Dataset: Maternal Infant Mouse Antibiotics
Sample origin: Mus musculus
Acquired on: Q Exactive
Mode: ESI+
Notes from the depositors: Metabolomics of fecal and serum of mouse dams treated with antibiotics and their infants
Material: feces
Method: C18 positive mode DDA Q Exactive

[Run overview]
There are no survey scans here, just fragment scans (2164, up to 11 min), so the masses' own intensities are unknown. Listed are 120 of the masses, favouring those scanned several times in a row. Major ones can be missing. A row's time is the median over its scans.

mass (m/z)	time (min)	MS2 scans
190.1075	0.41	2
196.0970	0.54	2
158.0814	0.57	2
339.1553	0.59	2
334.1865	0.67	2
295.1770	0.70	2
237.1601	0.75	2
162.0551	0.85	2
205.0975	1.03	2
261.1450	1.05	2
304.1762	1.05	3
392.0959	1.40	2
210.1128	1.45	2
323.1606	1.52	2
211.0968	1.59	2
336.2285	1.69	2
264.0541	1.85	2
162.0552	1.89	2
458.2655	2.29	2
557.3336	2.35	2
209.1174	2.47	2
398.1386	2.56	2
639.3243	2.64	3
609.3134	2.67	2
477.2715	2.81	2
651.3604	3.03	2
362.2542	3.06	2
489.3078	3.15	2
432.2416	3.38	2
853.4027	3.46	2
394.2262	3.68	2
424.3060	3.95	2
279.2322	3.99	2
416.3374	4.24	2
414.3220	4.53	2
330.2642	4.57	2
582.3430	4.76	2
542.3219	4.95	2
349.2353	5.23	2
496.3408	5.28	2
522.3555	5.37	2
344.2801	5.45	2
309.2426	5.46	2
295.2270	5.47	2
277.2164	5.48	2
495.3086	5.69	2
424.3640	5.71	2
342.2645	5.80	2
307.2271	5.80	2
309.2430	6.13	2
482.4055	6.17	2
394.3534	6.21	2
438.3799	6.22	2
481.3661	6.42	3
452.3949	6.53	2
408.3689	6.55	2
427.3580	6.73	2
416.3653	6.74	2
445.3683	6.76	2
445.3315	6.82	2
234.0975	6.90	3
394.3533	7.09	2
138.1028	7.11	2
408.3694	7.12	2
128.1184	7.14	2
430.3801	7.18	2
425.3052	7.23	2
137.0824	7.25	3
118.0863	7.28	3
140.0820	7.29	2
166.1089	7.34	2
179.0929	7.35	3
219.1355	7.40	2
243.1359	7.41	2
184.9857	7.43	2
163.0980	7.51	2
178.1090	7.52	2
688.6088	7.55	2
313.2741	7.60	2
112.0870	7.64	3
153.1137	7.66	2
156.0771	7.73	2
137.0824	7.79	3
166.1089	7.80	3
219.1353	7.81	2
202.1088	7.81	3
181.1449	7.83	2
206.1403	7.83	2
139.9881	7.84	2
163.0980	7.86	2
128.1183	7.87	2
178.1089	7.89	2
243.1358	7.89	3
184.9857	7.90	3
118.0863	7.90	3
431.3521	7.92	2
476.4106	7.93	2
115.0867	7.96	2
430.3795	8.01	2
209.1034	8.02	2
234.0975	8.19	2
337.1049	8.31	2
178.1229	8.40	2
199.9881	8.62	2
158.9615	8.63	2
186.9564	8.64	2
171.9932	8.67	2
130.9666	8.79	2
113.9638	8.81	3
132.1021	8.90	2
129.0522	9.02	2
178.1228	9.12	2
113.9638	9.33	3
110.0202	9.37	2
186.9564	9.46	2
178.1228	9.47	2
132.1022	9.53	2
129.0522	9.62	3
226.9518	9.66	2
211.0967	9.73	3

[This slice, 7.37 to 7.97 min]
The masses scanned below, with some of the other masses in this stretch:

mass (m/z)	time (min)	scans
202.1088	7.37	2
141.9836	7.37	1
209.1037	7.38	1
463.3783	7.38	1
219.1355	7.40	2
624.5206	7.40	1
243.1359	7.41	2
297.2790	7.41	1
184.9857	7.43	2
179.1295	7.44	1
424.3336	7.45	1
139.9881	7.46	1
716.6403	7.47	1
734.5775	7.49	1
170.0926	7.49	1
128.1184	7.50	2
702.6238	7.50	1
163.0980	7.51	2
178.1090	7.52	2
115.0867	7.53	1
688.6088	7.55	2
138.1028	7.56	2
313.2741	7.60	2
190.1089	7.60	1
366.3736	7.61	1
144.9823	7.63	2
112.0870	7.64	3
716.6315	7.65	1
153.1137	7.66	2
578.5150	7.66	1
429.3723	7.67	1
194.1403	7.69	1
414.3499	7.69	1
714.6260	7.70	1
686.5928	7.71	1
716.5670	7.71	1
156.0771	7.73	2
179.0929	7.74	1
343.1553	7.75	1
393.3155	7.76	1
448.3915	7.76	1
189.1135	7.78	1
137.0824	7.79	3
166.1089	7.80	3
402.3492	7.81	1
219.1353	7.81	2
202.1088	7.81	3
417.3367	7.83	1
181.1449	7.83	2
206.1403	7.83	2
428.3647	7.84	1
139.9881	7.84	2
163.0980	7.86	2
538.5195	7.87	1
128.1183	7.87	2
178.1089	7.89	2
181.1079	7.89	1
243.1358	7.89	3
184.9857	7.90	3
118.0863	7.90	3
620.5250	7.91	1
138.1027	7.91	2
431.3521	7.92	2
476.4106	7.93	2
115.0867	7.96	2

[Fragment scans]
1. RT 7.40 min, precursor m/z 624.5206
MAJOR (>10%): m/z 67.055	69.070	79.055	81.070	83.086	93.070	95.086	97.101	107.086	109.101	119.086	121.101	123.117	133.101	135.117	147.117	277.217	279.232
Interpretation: Likely formula C37H66O6 ([M+NH4]+, ion C37H70NO6+). Confidence 0.77.
Assigned peaks:
  67.055 C5H7+
  69.070 C5H9+
  79.055 C6H7+
  81.070 C6H9+
  83.086 C6H11+
  93.070 C7H9+
  95.086 C7H11+
  97.101 C7H13+
  107.086 C8H11+
  109.101 C8H13+
  119.086 C9H11+
  123.117 C9H15+
  133.101 C10H13+
  135.117 C10H15+
  147.117 C11H15+
  277.217 C18H29O2+
  279.232 C18H31O2+

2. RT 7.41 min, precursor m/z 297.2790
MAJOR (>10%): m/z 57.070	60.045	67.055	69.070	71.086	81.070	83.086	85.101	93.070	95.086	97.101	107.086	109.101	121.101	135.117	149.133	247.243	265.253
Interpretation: Tentatively the lipid FA 18:1 methyl ester (C19H36O2, [M+H]+). Confidence 0.64.
Assigned peaks:
  57.070 C4H9+
  67.055 C5H7+
  69.070 C5H9+
  71.086 C5H11+
  81.070 C6H9+
  83.086 C6H11+
  85.101 C6H13+
  93.070 C7H9+
  95.086 C7H11+
  97.101 C7H13+
  107.086 C8H11+
  109.101 C8H13+
  135.117 C10H15+
  149.133 C11H17+
  247.243 C18H31+
  265.253 C18H33O+ (loss of CH4O)

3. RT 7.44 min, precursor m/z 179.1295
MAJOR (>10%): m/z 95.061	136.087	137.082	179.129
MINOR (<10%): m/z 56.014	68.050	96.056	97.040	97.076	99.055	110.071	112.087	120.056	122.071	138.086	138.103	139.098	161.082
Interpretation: Likely formula C9H14N4 ([M+H]+, ion C9H15N4+). Confidence 0.71.
Assigned peaks:
  68.050 C4H6N+
  95.061 C5H7N2+ (loss of C4H8N2)
  96.056 C4H6N3+ (loss of C5H9N)
  97.076 C5H9N2+ (loss of C4H6N2)
  110.071 C5H8N3+ (loss of C4H7N)
  112.087 C5H10N3+ (loss of C4H5N)
  120.056 C6H6N3+ (loss of C3H9N)
  122.071 C6H8N3+ (loss of C3H7N)
  136.087 C7H10N3+ (loss of C2H5N)
  137.082 C6H9N4+ (loss of C3H6)
  138.103 C7H12N3+ (loss of C2H3N)
  139.098 C6H11N4+ (loss of C3H4)
  179.129 C9H15N4+ precursor

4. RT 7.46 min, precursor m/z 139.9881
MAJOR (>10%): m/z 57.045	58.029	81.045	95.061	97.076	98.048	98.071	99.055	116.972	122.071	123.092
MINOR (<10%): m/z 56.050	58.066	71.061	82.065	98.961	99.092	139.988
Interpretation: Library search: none. No formula scored well.

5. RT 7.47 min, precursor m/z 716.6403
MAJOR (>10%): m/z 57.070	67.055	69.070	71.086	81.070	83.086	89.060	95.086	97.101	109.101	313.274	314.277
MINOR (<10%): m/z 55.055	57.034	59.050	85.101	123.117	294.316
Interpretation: Tentative composition C42H86NO7+. The call may need more than this one scan. Confidence 0.53.
Assigned peaks:
  55.055 C4H7+
  57.034 C3H5O+
  57.070 C4H9+
  59.050 C3H7O+
  67.055 C5H7+
  69.070 C5H9+
  71.086 C5H11+
  81.070 C6H9+
  83.086 C6H11+
  85.101 C6H13+
  95.086 C7H11+
  97.101 C7H13+
  109.101 C8H13+
  123.117 C9H15+
  294.316 C20H40N+
  313.274 C19H37O3+

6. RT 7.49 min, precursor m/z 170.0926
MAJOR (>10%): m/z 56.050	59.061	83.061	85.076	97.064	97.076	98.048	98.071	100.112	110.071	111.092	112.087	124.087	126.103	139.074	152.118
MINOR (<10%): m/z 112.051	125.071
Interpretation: Likely formula C7H11N3O2 ([M+H]+, ion C7H12N3O2+). Confidence 0.75.
Assigned peaks:
  56.050 C3H6N+
  59.061 C2H7N2+
  83.061 C4H7N2+ (loss of C3H5NO2)
  85.076 C4H9N2+ (loss of C3H3NO2)
  97.076 C5H9N2+ (loss of C2H3NO2)
  98.071 C4H8N3+ (loss of C3H4O2)
  110.071 C5H8N3+ (loss of C2H4O2)
  111.092 C6H11N2+ (loss of CHNO2)
  112.051 C4H6N3O+ (loss of C3H6O)
  112.087 C5H10N3+ (loss of C2H2O2)
  124.087 C6H10N3+ (loss of CH2O2)
  125.071 C6H9N2O+ (loss of CH3NO)
  126.103 C6H12N3+ (loss of CO2)
  139.074 C6H9N3O+•

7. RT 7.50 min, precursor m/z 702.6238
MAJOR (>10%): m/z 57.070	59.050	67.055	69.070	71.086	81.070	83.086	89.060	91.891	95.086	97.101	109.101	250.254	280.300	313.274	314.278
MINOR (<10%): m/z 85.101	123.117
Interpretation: Tentative composition C41H84NO7+. Confidence 0.72.
Assigned peaks:
  57.070 C4H9+
  59.050 C3H7O+
  67.055 C5H7+
  69.070 C5H9+
  71.086 C5H11+
  81.070 C6H9+
  83.086 C6H11+
  85.101 C6H13+
  95.086 C7H11+
  97.101 C7H13+
  109.101 C8H13+
  123.117 C9H15+
  250.254 C17H32N+
  280.300 C19H38N+
  313.274 C19H37O3+

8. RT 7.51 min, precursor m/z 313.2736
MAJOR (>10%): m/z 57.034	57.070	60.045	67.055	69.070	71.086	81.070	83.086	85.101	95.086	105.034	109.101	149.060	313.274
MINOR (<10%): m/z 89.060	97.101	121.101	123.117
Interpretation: Composition C19H37O3+; not identified further. Confidence 1.00. Likely class: Glycerolipids.
Assigned peaks:
  57.034 C3H5O+
  57.070 C4H9+
  67.055 C5H7+
  69.070 C5H9+
  71.086 C5H11+
  81.070 C6H9+
  83.086 C6H11+
  85.101 C6H13+
  95.086 C7H11+
  97.101 C7H13+
  109.101 C8H13+
  123.117 C9H15+
  313.274 C19H37O3+ precursor

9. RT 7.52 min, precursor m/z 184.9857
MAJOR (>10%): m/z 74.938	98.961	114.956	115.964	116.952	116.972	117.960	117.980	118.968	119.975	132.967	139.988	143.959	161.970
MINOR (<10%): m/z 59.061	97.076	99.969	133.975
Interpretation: Reads as inorganic or metal-containing ion. A better scan would help confirm this. Confidence 0.78.

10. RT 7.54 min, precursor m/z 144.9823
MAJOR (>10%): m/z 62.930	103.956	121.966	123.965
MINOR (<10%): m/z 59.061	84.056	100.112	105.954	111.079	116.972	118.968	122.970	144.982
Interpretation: Reads as inorganic or metal-containing ion. Confidence 0.80.

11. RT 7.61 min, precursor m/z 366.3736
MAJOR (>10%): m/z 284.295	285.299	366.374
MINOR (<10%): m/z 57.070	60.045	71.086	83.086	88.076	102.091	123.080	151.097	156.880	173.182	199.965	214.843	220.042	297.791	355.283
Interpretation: [M+H]+ of C24H47NO; probably N-cyclohexyloctadecanamide, CCCCCCCCCCCCCCCCCC(=O)NC1CCCCC1 or a near isomer. Confidence 0.76.
Assigned peaks:
  60.045 C2H6NO+
  88.076 C4H10NO+
  102.091 C5H12NO+
  284.295 C18H38NO+ (loss of C6H10)
  366.374 C24H48NO+ precursor

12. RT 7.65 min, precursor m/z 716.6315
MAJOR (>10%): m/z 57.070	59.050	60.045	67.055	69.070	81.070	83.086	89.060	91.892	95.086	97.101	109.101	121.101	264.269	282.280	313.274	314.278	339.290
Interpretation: Tentative composition C42H84NO7+. What was isolated is the M+2 isotope of that ion. Confidence 0.55.

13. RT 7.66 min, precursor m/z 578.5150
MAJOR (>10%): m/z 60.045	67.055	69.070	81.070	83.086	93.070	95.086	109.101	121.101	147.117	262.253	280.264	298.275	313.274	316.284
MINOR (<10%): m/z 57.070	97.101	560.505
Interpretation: Tentative composition C36H68NO4+. Confidence 0.78.
Assigned peaks:
  57.070 C4H9+
  60.045 C2H6NO+
  67.055 C5H7+
  69.070 C5H9+
  81.070 C6H9+
  83.086 C6H11+
  93.070 C7H9+
  95.086 C7H11+
  97.101 C7H13+
  109.101 C8H13+
  147.117 C11H15+
  262.253 C18H32N+
  280.264 C18H34NO+
  298.275 C18H36NO2+
  313.274 C19H37O3+
  316.284 C18H38NO3+
  560.505 C36H66NO3+ (loss of H2O)

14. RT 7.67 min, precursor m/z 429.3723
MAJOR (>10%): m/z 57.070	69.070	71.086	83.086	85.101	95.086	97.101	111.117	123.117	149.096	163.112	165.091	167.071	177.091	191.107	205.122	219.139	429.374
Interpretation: Likely formula C29H48O2 ([M+H]+, ion C29H49O2+). A better scan would help confirm this. Confidence 0.71.
Structure candidates for C29H48O2 [M+H]+, most likely first:
  CC(=CCCC1(C)CCc2c(C)c(O)c(C)c(C)c2O1)CCCC(C)CCCC(C)C, p=0.27
  something else, p=0.73
Assigned peaks:
  57.070 C4H9+
  69.070 C5H9+
  71.086 C5H11+
  83.086 C6H11+
  85.101 C6H13+
  95.086 C7H11+
  97.101 C7H13+
  111.117 C8H15+
  123.117 C9H15+
  149.096 C10H13O+
  163.112 C11H15O+
  165.091 C10H13O2+
  177.091 C11H13O2+
  191.107 C12H15O2+
  205.122 C13H17O2+
  219.139 C14H19O2+
  429.374 C29H49O2+ precursor

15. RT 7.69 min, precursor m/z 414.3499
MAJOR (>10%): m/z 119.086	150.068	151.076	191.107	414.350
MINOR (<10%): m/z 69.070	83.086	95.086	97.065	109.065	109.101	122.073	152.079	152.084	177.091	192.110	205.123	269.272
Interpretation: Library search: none. Formula candidates: C24H49NO2P+, score 0.09. Fragments with one fitting formula: 151.076 C9H11O2+, 119.086 C9H11+, 109.101 C8H13+, 109.065 C7H9O+, 97.065 C6H9O+, 95.086 C7H11+, 83.086 C6H11+.

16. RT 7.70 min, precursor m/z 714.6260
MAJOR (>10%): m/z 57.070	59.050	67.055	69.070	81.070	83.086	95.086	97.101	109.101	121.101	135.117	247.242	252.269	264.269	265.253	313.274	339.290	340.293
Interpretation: Tentative composition C42H84NO7+. Confidence 0.80.
Assigned peaks:
  57.070 C4H9+
  59.050 C3H7O+
  67.055 C5H7+
  69.070 C5H9+
  81.070 C6H9+
  83.086 C6H11+
  95.086 C7H11+
  97.101 C7H13+
  109.101 C8H13+
  135.117 C10H15+
  247.242 C18H31+
  252.269 C17H34N+
  264.269 C18H34N+
  265.253 C18H33O+
  313.274 C19H37O3+
  339.290 C21H39O3+

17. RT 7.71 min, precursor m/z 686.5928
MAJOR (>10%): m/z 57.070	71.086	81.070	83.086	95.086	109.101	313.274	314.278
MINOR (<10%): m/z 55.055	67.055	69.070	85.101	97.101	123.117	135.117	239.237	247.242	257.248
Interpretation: Likely formula C40H76O7 ([M+NH4]+, ion C40H80NO7+). Confidence 0.85.
Assigned peaks:
  57.070 C4H9+
  67.055 C5H7+
  69.070 C5H9+
  71.086 C5H11+
  81.070 C6H9+
  83.086 C6H11+
  85.101 C6H13+
  95.086 C7H11+
  97.101 C7H13+
  109.101 C8H13+
  123.117 C9H15+
  135.117 C10H15+
  239.237 C16H31O+
  247.242 C18H31+
  257.248 C16H33O2+
  313.274 C19H37O3+

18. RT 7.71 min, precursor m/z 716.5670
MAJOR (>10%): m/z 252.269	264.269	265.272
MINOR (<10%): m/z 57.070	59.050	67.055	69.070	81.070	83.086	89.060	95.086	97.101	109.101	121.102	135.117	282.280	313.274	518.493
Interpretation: Probably HexCer 34:1;O3, C40H77NO9, as [M+H]+. Confidence 0.72.
Assigned peaks:
  59.050 C3H7O+
  67.055 C5H7+
  95.086 C7H11+
  109.101 C8H13+
  252.269 C17H34N+
  264.269 C18H34N+
  282.280 C18H36NO+
  313.274 C19H37O3+

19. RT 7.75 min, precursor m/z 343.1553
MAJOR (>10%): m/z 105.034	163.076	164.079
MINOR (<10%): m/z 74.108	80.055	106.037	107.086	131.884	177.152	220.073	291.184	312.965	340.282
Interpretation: [M+H]+ of C20H22O5; best candidate, uncertain: Di(propylene glycol) dibenzoate, CC(COCC(C)OC(=O)c1ccccc1)OC(=O)c1ccccc1. Confidence 0.60.
Structure candidates for C20H22O5 [M+H]+, most likely first:
  Di(propylene glycol) dibenzoate, CC(COCC(C)OC(=O)c1ccccc1)OC(=O)c1ccccc1, p=0.60
  2-(2-benzoyloxypropoxy)propyl benzoate, CC(COC(=O)c1ccccc1)OCC(C)OC(=O)c1ccccc1, p=0.11
  3-(3-benzoyloxypropoxy)propyl benzoate, O=C(OCCCOCCCOC(=O)c1ccccc1)c1ccccc1, p=0.10
  2-(1-benzoyloxypropan-2-yloxy)propyl benzoate, CC(COC(=O)c1ccccc1)OC(C)COC(=O)c1ccccc1, p=0.09
  something else, p=0.10
Assigned peaks:
  105.034 C7H5O+
  163.076 C10H11O2+

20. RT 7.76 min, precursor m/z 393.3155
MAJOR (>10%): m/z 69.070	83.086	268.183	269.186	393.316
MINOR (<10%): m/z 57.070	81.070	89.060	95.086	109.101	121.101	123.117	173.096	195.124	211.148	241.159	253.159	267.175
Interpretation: [M+H]+ of C28H40O; best candidate, uncertain: Ergosta-4,6,8(14),22-tetraen-3-one, CC(C)C(C)C=CC(C)C1CCC2=C3C=CC4=CC(=O)CCC4(C)C3CCC21C. Confidence 0.68.
Structure candidates for C28H40O [M+H]+, most likely first:
  Ergosta-4,6,8(14),22-tetraen-3-one, CC(C)C(C)C=CC(C)C1CCC2=C3C=CC4=CC(=O)CCC4(C)C3CCC21C, p=0.68
  something else, p=0.32
Assigned peaks:
  57.070 C4H9+
  69.070 C5H9+
  81.070 C6H9+
  83.086 C6H11+
  95.086 C7H11+
  109.101 C8H13+
  211.148 C16H19+
  241.159 C17H21O+
  253.159 C18H21O+
  267.175 C19H23O+
  268.183 C19H24O+•
  393.316 C28H41O+ precursor

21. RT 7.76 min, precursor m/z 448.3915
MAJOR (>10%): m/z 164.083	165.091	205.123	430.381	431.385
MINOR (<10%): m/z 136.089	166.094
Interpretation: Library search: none. Formula candidates: C27H50N3O2+, score 0.52. Top candidate: [M+H]+ of C27H49N3O2. Assuming C27H50N3O2+: assigned ions: 430.381 C27H48N3O+, 205.123 C13H17O2+, 165.091 C10H13O2+. Neutral losses: H2O to 430.381.

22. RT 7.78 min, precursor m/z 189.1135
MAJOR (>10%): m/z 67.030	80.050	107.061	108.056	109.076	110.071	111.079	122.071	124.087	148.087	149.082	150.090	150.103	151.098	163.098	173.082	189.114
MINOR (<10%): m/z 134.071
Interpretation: Composition C10H13N4+; not identified further. A better scan would help confirm this. Confidence 0.95.
Assigned peaks:
  67.030 C3H3N2+
  80.050 C5H6N+
  107.061 C6H7N2+ (loss of C4H6N2)
  108.056 C5H6N3+ (loss of C5H7N)
  109.076 C6H9N2+ (loss of C4H4N2)
  110.071 C5H8N3+ (loss of C5H5N)
  122.071 C6H8N3+ (loss of C4H5N)
  124.087 C6H10N3+ (loss of C4H3N)
  134.071 C7H8N3+ (loss of C3H5N)
  148.087 C8H10N3+ (loss of C2H3N)
  149.082 C7H9N4+ (loss of C3H4)
  150.090 C7H10N4+•
  150.103 C8H12N3+ (loss of C2HN)
  151.098 C7H11N4+ (loss of C3H2)
  163.098 C8H11N4+ (loss of C2H2)
  173.082 C9H9N4+ (loss of CH4)
  189.114 C10H13N4+ precursor

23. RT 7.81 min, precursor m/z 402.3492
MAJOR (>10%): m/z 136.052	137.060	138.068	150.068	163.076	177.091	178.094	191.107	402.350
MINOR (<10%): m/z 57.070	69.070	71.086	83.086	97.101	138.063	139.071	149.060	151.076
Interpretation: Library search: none. No formula scored well. Fragments with one fitting formula: 137.060 C8H9O2+, 83.086 C6H11+, 69.070 C5H9+, 57.070 C4H9+.

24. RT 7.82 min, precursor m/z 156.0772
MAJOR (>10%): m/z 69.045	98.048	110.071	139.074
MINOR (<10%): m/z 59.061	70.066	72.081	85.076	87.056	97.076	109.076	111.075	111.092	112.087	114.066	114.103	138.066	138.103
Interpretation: [M+H]+ of C6H9N3O2, probably histidine, NC(Cc1c[nH]cn1)C(=O)O. Confidence 0.78.
Structure candidates for C6H9N3O2 [M+H]+, most likely first:
  histidine, NC(Cc1c[nH]cn1)C(=O)O, p=0.78
  something else, p=0.22
Assigned peaks:
  69.045 C3H5N2+ (loss of C3H5NO2)
  87.056 C3H7N2O+ (loss of C3H3NO)
  97.076 C5H9N2+ (loss of CHNO2)
  110.071 C5H8N3+ histidine immonium
  138.066 C6H8N3O+ (loss of H2O)
  139.074 C6H9N3O+•

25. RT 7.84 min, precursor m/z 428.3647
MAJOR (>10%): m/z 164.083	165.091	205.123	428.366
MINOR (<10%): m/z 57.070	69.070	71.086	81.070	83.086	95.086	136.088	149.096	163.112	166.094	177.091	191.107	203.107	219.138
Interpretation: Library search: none. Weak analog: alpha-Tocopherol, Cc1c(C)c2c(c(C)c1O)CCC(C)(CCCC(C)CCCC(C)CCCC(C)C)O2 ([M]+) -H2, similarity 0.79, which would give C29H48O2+. No formula scored well. Fragments with one fitting formula: 165.091 C10H13O2+, 71.086 C5H11+.

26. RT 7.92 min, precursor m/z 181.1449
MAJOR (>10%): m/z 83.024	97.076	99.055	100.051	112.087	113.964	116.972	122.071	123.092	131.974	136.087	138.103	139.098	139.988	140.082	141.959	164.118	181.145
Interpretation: Tentative composition C9H17N4+. The call may need more than this one scan. Much of the strong signal is not assigned to this ion.

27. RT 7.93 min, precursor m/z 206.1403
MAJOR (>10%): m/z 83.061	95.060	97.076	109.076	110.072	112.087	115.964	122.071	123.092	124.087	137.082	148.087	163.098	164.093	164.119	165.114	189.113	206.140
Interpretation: Tentative composition C10H16N5+. Confidence 0.68.
Assigned peaks:
  83.061 C4H7N2+
  95.060 C5H7N2+
  97.076 C5H9N2+
  109.076 C6H9N2+ (loss of C4H7N3)
  110.072 C5H8N3+ (loss of C5H8N2)
  112.087 C5H10N3+ (loss of C5H6N2)
  122.071 C6H8N3+ (loss of C4H8N2)
  123.092 C7H11N2+ (loss of C3H5N3)
  124.087 C6H10N3+ (loss of C4H6N2)
  137.082 C6H9N4+ (loss of C4H7N)
  148.087 C8H10N3+ (loss of C2H6N2)
  163.098 C8H11N4+ (loss of C2H5N)
  164.093 C7H10N5+ (loss of C3H6)
  164.119 C9H14N3+ (loss of CH2N2)
  165.114 C8H13N4+ (loss of C2H3N)
  189.113 C10H13N4+ (loss of NH3)
  206.140 C10H16N5+ precursor

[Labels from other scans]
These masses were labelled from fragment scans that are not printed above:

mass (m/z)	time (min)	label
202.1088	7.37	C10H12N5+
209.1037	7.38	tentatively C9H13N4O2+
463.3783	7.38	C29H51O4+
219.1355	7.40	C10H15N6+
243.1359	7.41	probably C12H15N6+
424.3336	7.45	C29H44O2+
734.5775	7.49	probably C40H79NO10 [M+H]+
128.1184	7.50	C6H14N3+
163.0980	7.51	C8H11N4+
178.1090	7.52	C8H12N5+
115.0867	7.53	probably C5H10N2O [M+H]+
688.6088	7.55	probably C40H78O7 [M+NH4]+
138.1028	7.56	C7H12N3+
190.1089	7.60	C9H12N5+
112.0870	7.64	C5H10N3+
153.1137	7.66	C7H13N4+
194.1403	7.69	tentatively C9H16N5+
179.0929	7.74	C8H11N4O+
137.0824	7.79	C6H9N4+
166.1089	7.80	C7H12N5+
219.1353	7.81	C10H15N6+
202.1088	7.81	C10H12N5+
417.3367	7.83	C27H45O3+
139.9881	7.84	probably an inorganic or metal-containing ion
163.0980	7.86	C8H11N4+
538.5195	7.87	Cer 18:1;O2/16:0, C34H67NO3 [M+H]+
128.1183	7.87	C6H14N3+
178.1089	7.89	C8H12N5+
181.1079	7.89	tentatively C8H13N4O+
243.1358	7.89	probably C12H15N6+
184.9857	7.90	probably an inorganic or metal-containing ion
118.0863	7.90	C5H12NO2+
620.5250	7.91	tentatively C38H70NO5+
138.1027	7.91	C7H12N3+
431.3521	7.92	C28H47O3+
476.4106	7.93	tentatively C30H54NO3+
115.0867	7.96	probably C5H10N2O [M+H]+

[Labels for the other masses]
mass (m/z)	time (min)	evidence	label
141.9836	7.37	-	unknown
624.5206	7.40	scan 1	probably C37H66O6 [M+NH4]+
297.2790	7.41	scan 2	tentatively FA 18:1 methyl ester, C19H36O2 [M+H]+
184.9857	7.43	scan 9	probably an inorganic or metal-containing ion
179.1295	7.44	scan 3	probably C9H14N4 [M+H]+
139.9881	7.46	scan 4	unknown
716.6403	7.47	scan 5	tentatively C42H86NO7+
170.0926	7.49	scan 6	probably C7H11N3O2 [M+H]+
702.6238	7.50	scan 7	tentatively C41H84NO7+
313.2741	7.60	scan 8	C19H37O3+
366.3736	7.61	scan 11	likely N-cyclohexyloctadecanamide or an isomer, C24H47NO [M+H]+, usually a lab contaminant
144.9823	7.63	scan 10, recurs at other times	probably an inorganic or metal-containing ion (perhaps background, or a peak's tail)
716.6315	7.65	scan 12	perhaps an isotope peak of C42H84NO7+
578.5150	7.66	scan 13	tentatively C36H68NO4+
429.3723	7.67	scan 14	probably C29H48O2 [M+H]+
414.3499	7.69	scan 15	unknown
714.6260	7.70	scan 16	tentatively C42H84NO7+
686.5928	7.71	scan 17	probably C40H76O7 [M+NH4]+
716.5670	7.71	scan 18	likely HexCer 34:1;O3, C40H77NO9 [M+H]+
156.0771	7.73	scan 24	likely histidine, C6H9N3O2 [M+H]+
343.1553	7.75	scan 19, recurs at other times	tentatively Di(propylene glycol) dibenzoate, C20H22O5 [M+H]+, usually a lab contaminant (perhaps background, or a peak's tail)
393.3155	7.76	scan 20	tentatively Ergosta-4,6,8(14),22-tetraen-3-one, C28H40O [M+H]+
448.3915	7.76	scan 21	unknown
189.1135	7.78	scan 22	probably C10H13N4+
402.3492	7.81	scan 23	unknown
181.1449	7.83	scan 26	tentatively C9H17N4+ (the spectrum may be mixed)
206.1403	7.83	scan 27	tentatively C10H16N5+
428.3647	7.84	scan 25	unknown